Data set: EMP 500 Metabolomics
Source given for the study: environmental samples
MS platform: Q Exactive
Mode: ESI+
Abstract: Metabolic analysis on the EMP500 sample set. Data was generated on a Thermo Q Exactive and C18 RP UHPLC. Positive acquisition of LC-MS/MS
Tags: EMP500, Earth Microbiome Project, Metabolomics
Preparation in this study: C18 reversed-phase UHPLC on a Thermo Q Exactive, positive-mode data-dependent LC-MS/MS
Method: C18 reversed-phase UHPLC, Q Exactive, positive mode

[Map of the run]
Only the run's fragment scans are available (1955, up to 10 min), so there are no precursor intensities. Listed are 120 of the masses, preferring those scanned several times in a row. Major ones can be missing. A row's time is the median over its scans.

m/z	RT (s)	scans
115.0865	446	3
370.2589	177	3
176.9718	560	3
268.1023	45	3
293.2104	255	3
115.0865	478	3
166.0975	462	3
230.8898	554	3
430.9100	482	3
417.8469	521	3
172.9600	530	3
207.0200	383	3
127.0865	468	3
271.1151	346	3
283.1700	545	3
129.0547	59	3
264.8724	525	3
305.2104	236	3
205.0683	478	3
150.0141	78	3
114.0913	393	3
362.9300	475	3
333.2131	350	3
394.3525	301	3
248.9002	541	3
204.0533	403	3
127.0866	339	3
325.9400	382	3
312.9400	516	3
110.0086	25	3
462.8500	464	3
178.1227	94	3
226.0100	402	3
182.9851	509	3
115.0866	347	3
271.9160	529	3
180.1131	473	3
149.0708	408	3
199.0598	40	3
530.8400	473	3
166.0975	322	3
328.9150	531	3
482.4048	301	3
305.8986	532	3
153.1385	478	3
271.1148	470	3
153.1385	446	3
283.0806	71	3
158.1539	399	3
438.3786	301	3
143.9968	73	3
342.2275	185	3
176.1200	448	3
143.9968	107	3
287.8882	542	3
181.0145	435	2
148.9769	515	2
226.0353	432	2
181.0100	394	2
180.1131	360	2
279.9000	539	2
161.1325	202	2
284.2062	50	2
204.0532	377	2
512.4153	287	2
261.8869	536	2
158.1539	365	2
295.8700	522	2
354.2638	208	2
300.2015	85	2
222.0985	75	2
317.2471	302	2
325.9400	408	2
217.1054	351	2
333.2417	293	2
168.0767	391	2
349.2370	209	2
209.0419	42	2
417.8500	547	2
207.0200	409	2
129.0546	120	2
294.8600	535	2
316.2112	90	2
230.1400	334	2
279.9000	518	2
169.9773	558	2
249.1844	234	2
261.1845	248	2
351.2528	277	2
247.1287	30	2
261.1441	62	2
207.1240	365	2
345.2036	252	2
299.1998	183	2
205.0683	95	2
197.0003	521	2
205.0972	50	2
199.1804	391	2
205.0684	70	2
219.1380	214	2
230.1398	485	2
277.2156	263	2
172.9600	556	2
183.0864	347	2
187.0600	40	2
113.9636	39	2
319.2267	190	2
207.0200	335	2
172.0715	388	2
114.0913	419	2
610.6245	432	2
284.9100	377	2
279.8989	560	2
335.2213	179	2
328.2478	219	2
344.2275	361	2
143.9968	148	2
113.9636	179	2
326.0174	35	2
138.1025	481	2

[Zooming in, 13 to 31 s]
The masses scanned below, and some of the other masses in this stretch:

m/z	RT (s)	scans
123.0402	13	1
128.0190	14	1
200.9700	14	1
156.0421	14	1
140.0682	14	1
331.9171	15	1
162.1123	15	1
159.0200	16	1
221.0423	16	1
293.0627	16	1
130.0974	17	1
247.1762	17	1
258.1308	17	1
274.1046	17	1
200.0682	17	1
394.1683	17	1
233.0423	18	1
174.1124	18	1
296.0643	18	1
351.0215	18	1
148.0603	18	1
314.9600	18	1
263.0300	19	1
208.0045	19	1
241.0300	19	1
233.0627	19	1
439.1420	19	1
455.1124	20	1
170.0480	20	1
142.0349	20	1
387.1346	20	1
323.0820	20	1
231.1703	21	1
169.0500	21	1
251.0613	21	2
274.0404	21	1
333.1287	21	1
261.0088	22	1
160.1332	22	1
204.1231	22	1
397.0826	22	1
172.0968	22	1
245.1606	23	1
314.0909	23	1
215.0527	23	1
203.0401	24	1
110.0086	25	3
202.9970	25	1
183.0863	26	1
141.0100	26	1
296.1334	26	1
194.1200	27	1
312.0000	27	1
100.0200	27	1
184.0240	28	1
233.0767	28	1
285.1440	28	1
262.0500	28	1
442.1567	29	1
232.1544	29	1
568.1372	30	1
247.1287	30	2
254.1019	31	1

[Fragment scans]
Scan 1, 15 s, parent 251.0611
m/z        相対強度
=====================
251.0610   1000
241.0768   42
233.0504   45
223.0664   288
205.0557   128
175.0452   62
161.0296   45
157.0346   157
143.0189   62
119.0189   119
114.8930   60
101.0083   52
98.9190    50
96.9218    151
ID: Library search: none. Formula: undetermined. Mass differences fit H2O to 233.0504, CO to 223.0664, CH2O2 to 205.0557, C5H8O4 to 119.0189.

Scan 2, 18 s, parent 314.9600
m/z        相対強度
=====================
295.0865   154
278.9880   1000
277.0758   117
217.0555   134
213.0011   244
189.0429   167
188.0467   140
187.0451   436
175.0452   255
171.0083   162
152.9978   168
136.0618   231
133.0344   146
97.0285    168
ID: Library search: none. Formula: undetermined. By mass alone: 97.0285 C5H5O2+.

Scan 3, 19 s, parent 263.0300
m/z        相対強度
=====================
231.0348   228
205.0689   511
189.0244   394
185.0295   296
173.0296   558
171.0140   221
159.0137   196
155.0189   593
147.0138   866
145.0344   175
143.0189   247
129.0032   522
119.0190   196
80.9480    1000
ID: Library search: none. Formula: undetermined.

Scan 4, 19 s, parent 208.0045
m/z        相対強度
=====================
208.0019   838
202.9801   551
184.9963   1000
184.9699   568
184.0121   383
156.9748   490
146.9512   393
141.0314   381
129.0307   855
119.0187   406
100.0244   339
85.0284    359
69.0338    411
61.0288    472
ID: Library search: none. Formula: undetermined. By mass alone: 61.0288 C2H5O2+.

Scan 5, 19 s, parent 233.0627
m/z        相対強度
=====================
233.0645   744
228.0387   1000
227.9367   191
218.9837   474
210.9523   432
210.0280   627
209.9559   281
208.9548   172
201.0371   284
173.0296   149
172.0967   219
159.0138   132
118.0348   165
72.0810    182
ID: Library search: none. Formula: undetermined. Mass differences fit CH4O to 201.0371.

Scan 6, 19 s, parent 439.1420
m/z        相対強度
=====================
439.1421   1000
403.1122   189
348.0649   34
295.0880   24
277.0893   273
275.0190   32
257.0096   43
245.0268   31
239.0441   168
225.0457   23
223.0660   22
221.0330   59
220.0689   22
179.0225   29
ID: Best ion formula, uncertain: C15H28NaO13+. A better scan would help confirm this.

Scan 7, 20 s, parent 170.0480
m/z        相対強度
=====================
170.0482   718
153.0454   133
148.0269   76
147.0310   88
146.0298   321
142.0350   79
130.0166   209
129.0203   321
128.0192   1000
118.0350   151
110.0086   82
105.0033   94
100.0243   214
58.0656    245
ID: Best ion formula, uncertain: C4H12NO4S+. A better scan would help confirm this.

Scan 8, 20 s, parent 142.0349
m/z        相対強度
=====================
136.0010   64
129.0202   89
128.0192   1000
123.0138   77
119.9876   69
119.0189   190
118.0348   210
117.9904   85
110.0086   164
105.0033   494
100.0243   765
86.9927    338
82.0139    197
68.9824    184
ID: Probably not a sample metabolite as such: magnesium adduct ion, MgC4H8NO3+.

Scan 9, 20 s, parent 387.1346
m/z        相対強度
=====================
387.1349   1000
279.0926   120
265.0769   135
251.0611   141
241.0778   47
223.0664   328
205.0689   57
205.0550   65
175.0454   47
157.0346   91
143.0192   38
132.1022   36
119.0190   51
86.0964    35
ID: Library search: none. Formula: undetermined. Mass differences fit C6H10O4 to 241.0778. By mass alone: 132.1022 C6H14NO2+, 86.0964 C5H12N+.

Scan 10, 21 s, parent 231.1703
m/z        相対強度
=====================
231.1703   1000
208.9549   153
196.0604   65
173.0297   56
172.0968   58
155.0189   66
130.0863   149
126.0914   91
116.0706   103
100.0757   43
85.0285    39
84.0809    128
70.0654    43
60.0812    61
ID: The ion is C11H23N2O3+. Class: Carboxylic acids and derivatives.
Annotated peaks:
60.0812 C3H10N+
70.0654 C4H8N+
84.0809 C5H10N+
85.0285 C4H5O2+
100.0757 C5H10NO+
116.0706 C5H10NO2+
126.0914 C7H12NO+
130.0863 C6H12NO2+
172.0968 C8H14NO3+
231.1703 C11H23N2O3+ (precursor)

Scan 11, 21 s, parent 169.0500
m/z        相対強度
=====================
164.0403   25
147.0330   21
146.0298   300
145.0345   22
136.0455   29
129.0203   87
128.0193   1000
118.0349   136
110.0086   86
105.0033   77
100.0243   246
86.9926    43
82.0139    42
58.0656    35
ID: Best ion formula, uncertain: C8H9O4+. A better scan would help confirm this. Much of the strong signal is not assigned to this ion.

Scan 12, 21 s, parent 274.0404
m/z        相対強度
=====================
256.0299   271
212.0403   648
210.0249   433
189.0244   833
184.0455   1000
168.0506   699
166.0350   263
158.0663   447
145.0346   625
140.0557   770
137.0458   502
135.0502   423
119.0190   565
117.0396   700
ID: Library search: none. Formula: undetermined. Mass differences fit H2O to 256.0299, CH2O2 + H2O to 210.0249.

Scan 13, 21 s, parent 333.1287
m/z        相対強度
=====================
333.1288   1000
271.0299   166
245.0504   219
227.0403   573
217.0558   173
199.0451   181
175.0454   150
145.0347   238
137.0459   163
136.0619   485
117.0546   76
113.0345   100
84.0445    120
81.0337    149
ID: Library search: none. Formula: undetermined. By mass alone: 117.0546 C5H9O3+, 113.0345 C4H5N2O2+, 84.0445 C4H6NO+, 81.0337 C5H5O+. Commonly read as 84.0445 (glutamate or glutamine fragment), though other structures fit.

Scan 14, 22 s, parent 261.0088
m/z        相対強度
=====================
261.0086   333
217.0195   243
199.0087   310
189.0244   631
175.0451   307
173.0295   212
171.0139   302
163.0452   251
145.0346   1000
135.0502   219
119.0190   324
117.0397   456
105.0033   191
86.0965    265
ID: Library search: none. Formula: undetermined. Mass differences fit CO2 to 217.0195.

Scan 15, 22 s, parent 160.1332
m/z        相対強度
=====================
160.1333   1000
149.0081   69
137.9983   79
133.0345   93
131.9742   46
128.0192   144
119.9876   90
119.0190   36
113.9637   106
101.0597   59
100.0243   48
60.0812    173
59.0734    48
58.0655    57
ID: The ion is C8H18NO2+.

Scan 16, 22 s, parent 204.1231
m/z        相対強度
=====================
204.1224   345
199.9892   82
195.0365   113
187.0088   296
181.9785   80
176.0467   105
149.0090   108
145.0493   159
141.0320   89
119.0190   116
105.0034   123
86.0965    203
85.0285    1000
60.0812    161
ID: [M]+ of C9H18NO4; best candidate, uncertain: Acetylcarnitine, CC(=O)OC(CC(=O)O)C[N+](C)(C)C.
Annotated peaks:
60.0812 C3H10N+
85.0285 C4H5O2+
86.0965 C5H12N+
145.0493 C6H9O4+
204.1224 C9H18NO4+ (precursor)
Possible structures for C9H18NO4 [M]+ (probability):
Acetylcarnitine, CC(=O)OC(CC(=O)O)C[N+](C)(C)C: 0.58
other: 0.42

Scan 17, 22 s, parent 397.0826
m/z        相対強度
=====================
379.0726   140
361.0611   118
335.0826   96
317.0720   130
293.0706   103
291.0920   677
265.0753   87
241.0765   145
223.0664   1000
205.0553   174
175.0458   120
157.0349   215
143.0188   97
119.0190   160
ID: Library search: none. Candidate ion formulas, none certain: C18H16F3N2O3S+ 0.49; C18H18N2NaO5S+ 0.25. Mass differences fit H2O to 379.0726, 2 H2O to 361.0611.

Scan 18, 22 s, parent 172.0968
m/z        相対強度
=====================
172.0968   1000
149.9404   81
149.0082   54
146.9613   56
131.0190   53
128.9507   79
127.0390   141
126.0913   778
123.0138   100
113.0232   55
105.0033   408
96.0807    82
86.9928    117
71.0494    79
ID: The ion is C8H14NO3+. Class: Carboxylic acids and derivatives. May be an in-source fragment.
Annotated peaks:
71.0494 C4H7O+
96.0807 C6H10N+
113.0232 C5H5O3+
126.0913 C7H12NO+
127.0390 C6H7O3+
172.0968 C8H14NO3+ (precursor)

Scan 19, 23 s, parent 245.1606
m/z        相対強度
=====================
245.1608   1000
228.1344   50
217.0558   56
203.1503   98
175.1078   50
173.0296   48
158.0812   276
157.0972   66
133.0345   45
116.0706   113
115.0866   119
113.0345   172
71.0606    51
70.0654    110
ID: Likely formula C10H20N4O3 ([M+H]+, ion C10H21N4O3+).
Annotated peaks:
70.0654 C4H8N+
71.0606 C3H7N2+
113.0345 C4H5N2O2+
115.0866 C5H11N2O+
116.0706 C5H10NO2+
157.0972 C7H13N2O2+
158.0812 C7H12NO3+
175.1078 C7H15N2O3+
203.1503 C8H19N4O2+
228.1344 C10H18N3O3+
245.1608 C10H21N4O3+ (precursor)
Possible structures for C10H20N4O3 [M+H]+ (probability):
CC(=O)NC(CCCNC(=N)N(C)C)C(=O)O (in silico): 0.10
CN=C(NC)NCCCC(NC(C)=O)C(=O)O (in silico): 0.04
other: 0.86

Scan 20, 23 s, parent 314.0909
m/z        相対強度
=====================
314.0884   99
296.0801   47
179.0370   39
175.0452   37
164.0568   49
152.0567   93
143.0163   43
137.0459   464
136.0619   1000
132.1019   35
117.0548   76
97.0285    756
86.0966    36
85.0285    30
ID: [M+H]+ of C11H15N5O4S; best candidate, uncertain: 5'-Deoxy-5'-(methylsulfinyl)adenosine, C[S+]([O-])CC1OC(n2cnc3c(N)ncnc32)C(O)C1O.
Annotated peaks:
97.0285 C5H5O2+
117.0548 C5H9O3+
136.0619 C5H6N5+
137.0459 C5H5N4O+
143.0163 C6H7O2S+
152.0567 C5H6N5O+
164.0568 C6H6N5O+
296.0801 C11H14N5O3S+
314.0884 C11H16N5O4S+ (precursor)
Possible structures for C11H15N5O4S [M+H]+ (probability):
5'-Deoxy-5'-(methylsulfinyl)adenosine, C[S+]([O-])CC1OC(n2cnc3c(N)ncnc32)C(O)C1O: 0.60
other: 0.40

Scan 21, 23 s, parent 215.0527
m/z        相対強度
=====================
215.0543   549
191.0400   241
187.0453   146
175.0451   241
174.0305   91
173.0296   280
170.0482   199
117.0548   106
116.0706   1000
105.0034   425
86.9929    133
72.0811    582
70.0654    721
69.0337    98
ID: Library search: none. Formula: undetermined. By mass alone: 117.0548 C5H9O3+, 69.0337 C4H5O+.

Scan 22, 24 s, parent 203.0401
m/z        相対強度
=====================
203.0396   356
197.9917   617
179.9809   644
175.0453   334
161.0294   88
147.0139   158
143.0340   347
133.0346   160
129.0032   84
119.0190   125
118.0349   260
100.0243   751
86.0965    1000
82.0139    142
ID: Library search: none. Formula: undetermined. Mass differences fit CO to 175.0453.

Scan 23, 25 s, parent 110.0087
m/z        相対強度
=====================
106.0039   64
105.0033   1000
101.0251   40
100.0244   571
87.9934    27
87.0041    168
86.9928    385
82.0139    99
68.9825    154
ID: Probably not a sample metabolite as such: magnesium adduct ion, MgC3H4NO2+.

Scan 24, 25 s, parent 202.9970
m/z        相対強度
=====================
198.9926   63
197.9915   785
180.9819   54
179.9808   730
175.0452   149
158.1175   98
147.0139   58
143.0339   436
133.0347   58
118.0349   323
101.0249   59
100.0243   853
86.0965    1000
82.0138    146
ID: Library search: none. Formula: undetermined.

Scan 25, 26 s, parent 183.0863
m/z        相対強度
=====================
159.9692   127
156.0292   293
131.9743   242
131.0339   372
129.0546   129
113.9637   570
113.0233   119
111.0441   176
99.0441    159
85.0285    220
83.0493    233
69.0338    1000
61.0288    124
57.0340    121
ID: Likely formula C6H14O6 ([M+H]+, ion C6H15O6+).
Annotated peaks:
57.0340 C3H5O+
61.0288 C2H5O2+
69.0338 C4H5O+
83.0493 C5H7O+
85.0285 C4H5O2+
99.0441 C5H7O2+
111.0441 C6H7O2+
113.0233 C5H5O3+
129.0546 C6H9O3+
131.0339 C5H7O4+
Possible structures for C6H14O6 [M+H]+ (probability):
Mannitol, OCC(O)C(O)C(O)C(O)CO: 0.39
other: 0.61

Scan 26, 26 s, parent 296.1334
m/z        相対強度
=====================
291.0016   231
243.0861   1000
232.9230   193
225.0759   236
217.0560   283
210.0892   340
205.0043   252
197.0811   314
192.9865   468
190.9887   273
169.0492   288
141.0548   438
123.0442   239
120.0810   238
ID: Best ion formula, uncertain: C11H22NO8+.
Annotated peaks:
120.0810 C8H10N+
123.0442 C7H7O2+
141.0548 C7H9O3+
169.0492 C8H9O4+
197.0811 C10H13O4+
225.0759 C11H13O5+
243.0861 C11H15O6+
Possible structures for C11H18O8 [M+NH4]+ (probability):
C=C(CCO)C(=O)OCC1OC(O)C(O)C(O)C1O: 0.15
COC(COC(C)=O)C1OC(O)C(O)C1OC(C)=O: 0.04
COC(=O)CC(=O)CC1OC(CO)C(O)C(O)C1O: 0.03
other: 0.78

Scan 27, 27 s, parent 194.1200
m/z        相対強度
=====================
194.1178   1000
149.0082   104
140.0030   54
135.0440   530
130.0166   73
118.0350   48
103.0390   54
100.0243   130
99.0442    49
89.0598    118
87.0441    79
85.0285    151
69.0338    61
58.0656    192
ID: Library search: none. Formula: undetermined. By mass alone: 89.0598 C4H9O2+, 58.0656 C3H8N+. Commonly read as 89.0598 (polyethylene glycol unit), though other structures fit.

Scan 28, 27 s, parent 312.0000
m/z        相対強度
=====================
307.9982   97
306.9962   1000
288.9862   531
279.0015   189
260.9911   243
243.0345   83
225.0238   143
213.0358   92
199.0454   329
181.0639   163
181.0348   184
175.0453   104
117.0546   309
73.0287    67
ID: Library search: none. Formula: undetermined. By mass alone: 117.0546 C5H9O3+, 73.0287 C3H5O2+.

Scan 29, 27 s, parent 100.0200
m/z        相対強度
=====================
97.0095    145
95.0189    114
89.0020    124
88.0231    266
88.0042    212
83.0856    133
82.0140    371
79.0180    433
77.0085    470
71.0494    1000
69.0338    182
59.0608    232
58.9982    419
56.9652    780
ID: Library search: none. Formula: undetermined.

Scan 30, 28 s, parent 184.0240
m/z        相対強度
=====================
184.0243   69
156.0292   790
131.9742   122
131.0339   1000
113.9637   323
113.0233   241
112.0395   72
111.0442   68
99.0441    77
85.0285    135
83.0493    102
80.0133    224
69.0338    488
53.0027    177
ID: The ion is C7H6NO5+. May be an in-source fragment.
Annotated peaks:
53.0027 C3HO+
69.0338 C4H5O+
80.0133 C4H2NO+
85.0285 C4H5O2+
112.0395 C5H6NO2+
113.0233 C5H5O3+
156.0292 C6H6NO4+
184.0243 C7H6NO5+ (precursor)

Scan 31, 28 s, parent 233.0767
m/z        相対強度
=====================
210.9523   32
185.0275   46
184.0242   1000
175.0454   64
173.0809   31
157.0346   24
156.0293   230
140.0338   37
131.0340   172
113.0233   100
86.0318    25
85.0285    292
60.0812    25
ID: Likely formula C8H9NO6 ([M+NH4]+, ion C8H13N2O6+).
Annotated peaks:
85.0285 C4H5O2+
113.0233 C5H5O3+
131.0340 C5H7O4+
156.0293 C6H6NO4+
184.0242 C7H6NO5+

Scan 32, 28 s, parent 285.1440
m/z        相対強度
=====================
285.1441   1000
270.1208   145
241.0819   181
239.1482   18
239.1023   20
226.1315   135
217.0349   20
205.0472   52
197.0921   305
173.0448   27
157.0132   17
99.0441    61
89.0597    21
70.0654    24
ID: Tentative: Palythene (C13H20N2O5, [M+H]+), CC=CNC1=C(OC)C(=NCC(=O)O)CC(O)(CO)C1, or a close isomer. The spectrum does not separate it from CCC=NC1=C(OC)C(=NCC(=O)O)CC(O)(CO)C1.
Annotated peaks:
197.0921 C9H13N2O3+
226.1315 C11H18N2O3+•
239.1023 C11H15N2O4+
241.0819 C10H13N2O5+
270.1208 C12H18N2O5+•
285.1441 C13H21N2O5+ (precursor)

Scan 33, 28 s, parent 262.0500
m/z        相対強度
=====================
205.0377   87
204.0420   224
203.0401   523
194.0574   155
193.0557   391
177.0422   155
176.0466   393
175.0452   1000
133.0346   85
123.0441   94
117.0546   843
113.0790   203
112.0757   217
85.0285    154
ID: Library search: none. Formula: undetermined. By mass alone: 123.0441 C7H7O2+, 117.0546 C5H9O3+, 112.0757 C6H10NO+, 85.0285 C4H5O2+.

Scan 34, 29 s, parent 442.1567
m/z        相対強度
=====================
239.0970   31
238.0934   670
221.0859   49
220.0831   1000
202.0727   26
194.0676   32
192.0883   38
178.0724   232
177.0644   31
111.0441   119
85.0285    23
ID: Likely formula C17H23N5O9 ([M+H]+, ion C17H24N5O9+).
Annotated peaks:
111.0441 C6H7O2+
178.0724 C7H8N5O+
220.0831 C9H10N5O2+

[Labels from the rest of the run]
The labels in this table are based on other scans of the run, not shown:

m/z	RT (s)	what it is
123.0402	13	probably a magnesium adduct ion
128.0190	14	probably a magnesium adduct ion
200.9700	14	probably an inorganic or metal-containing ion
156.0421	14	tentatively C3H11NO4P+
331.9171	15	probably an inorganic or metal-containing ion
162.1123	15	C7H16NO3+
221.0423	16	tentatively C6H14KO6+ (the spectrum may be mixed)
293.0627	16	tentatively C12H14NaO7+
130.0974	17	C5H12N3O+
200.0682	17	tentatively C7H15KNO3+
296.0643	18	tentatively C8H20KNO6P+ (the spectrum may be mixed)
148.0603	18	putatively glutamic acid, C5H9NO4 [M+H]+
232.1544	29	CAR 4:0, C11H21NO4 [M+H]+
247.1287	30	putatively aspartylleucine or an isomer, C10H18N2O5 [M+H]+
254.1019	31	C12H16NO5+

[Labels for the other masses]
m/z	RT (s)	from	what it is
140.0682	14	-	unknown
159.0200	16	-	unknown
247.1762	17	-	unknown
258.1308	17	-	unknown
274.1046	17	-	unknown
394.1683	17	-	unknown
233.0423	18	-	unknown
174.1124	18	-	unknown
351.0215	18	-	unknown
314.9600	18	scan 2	unknown
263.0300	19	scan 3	unknown
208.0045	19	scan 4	unknown
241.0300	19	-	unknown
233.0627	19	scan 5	unknown
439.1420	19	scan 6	tentatively C15H28NaO13+
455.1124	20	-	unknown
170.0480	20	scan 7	tentatively C4H12NO4S+
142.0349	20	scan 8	probably a magnesium adduct ion
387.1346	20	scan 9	unknown
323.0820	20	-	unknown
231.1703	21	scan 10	C11H23N2O3+
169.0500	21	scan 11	tentatively C8H9O4+ (the spectrum may be mixed)
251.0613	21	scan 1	unknown
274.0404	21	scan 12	unknown
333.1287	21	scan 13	unknown
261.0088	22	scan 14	unknown
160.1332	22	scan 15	probably C8H18NO2+
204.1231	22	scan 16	tentatively Acetylcarnitine, C9H18NO4 [M]+
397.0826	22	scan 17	unknown
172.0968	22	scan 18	C8H14NO3+
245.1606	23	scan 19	probably C10H20N4O3 [M+H]+
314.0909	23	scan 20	tentatively 5'-Deoxy-5'-(methylsulfinyl)adenosine, C11H15N5O4S [M+H]+
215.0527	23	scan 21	unknown
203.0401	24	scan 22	unknown
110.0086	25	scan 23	probably a magnesium adduct ion
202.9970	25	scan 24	unknown
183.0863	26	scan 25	probably C6H14O6 [M+H]+
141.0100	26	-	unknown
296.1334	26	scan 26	tentatively C11H22NO8+
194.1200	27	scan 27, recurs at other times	unknown (perhaps background, or a peak's tail)
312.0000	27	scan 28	unknown
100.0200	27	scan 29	unknown
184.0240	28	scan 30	probably C7H6NO5+
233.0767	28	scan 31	probably C8H9NO6 [M+NH4]+
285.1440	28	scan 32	tentatively Palythene or an isomer, C13H20N2O5 [M+H]+
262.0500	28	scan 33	unknown
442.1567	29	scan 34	probably C17H23N5O9 [M+H]+
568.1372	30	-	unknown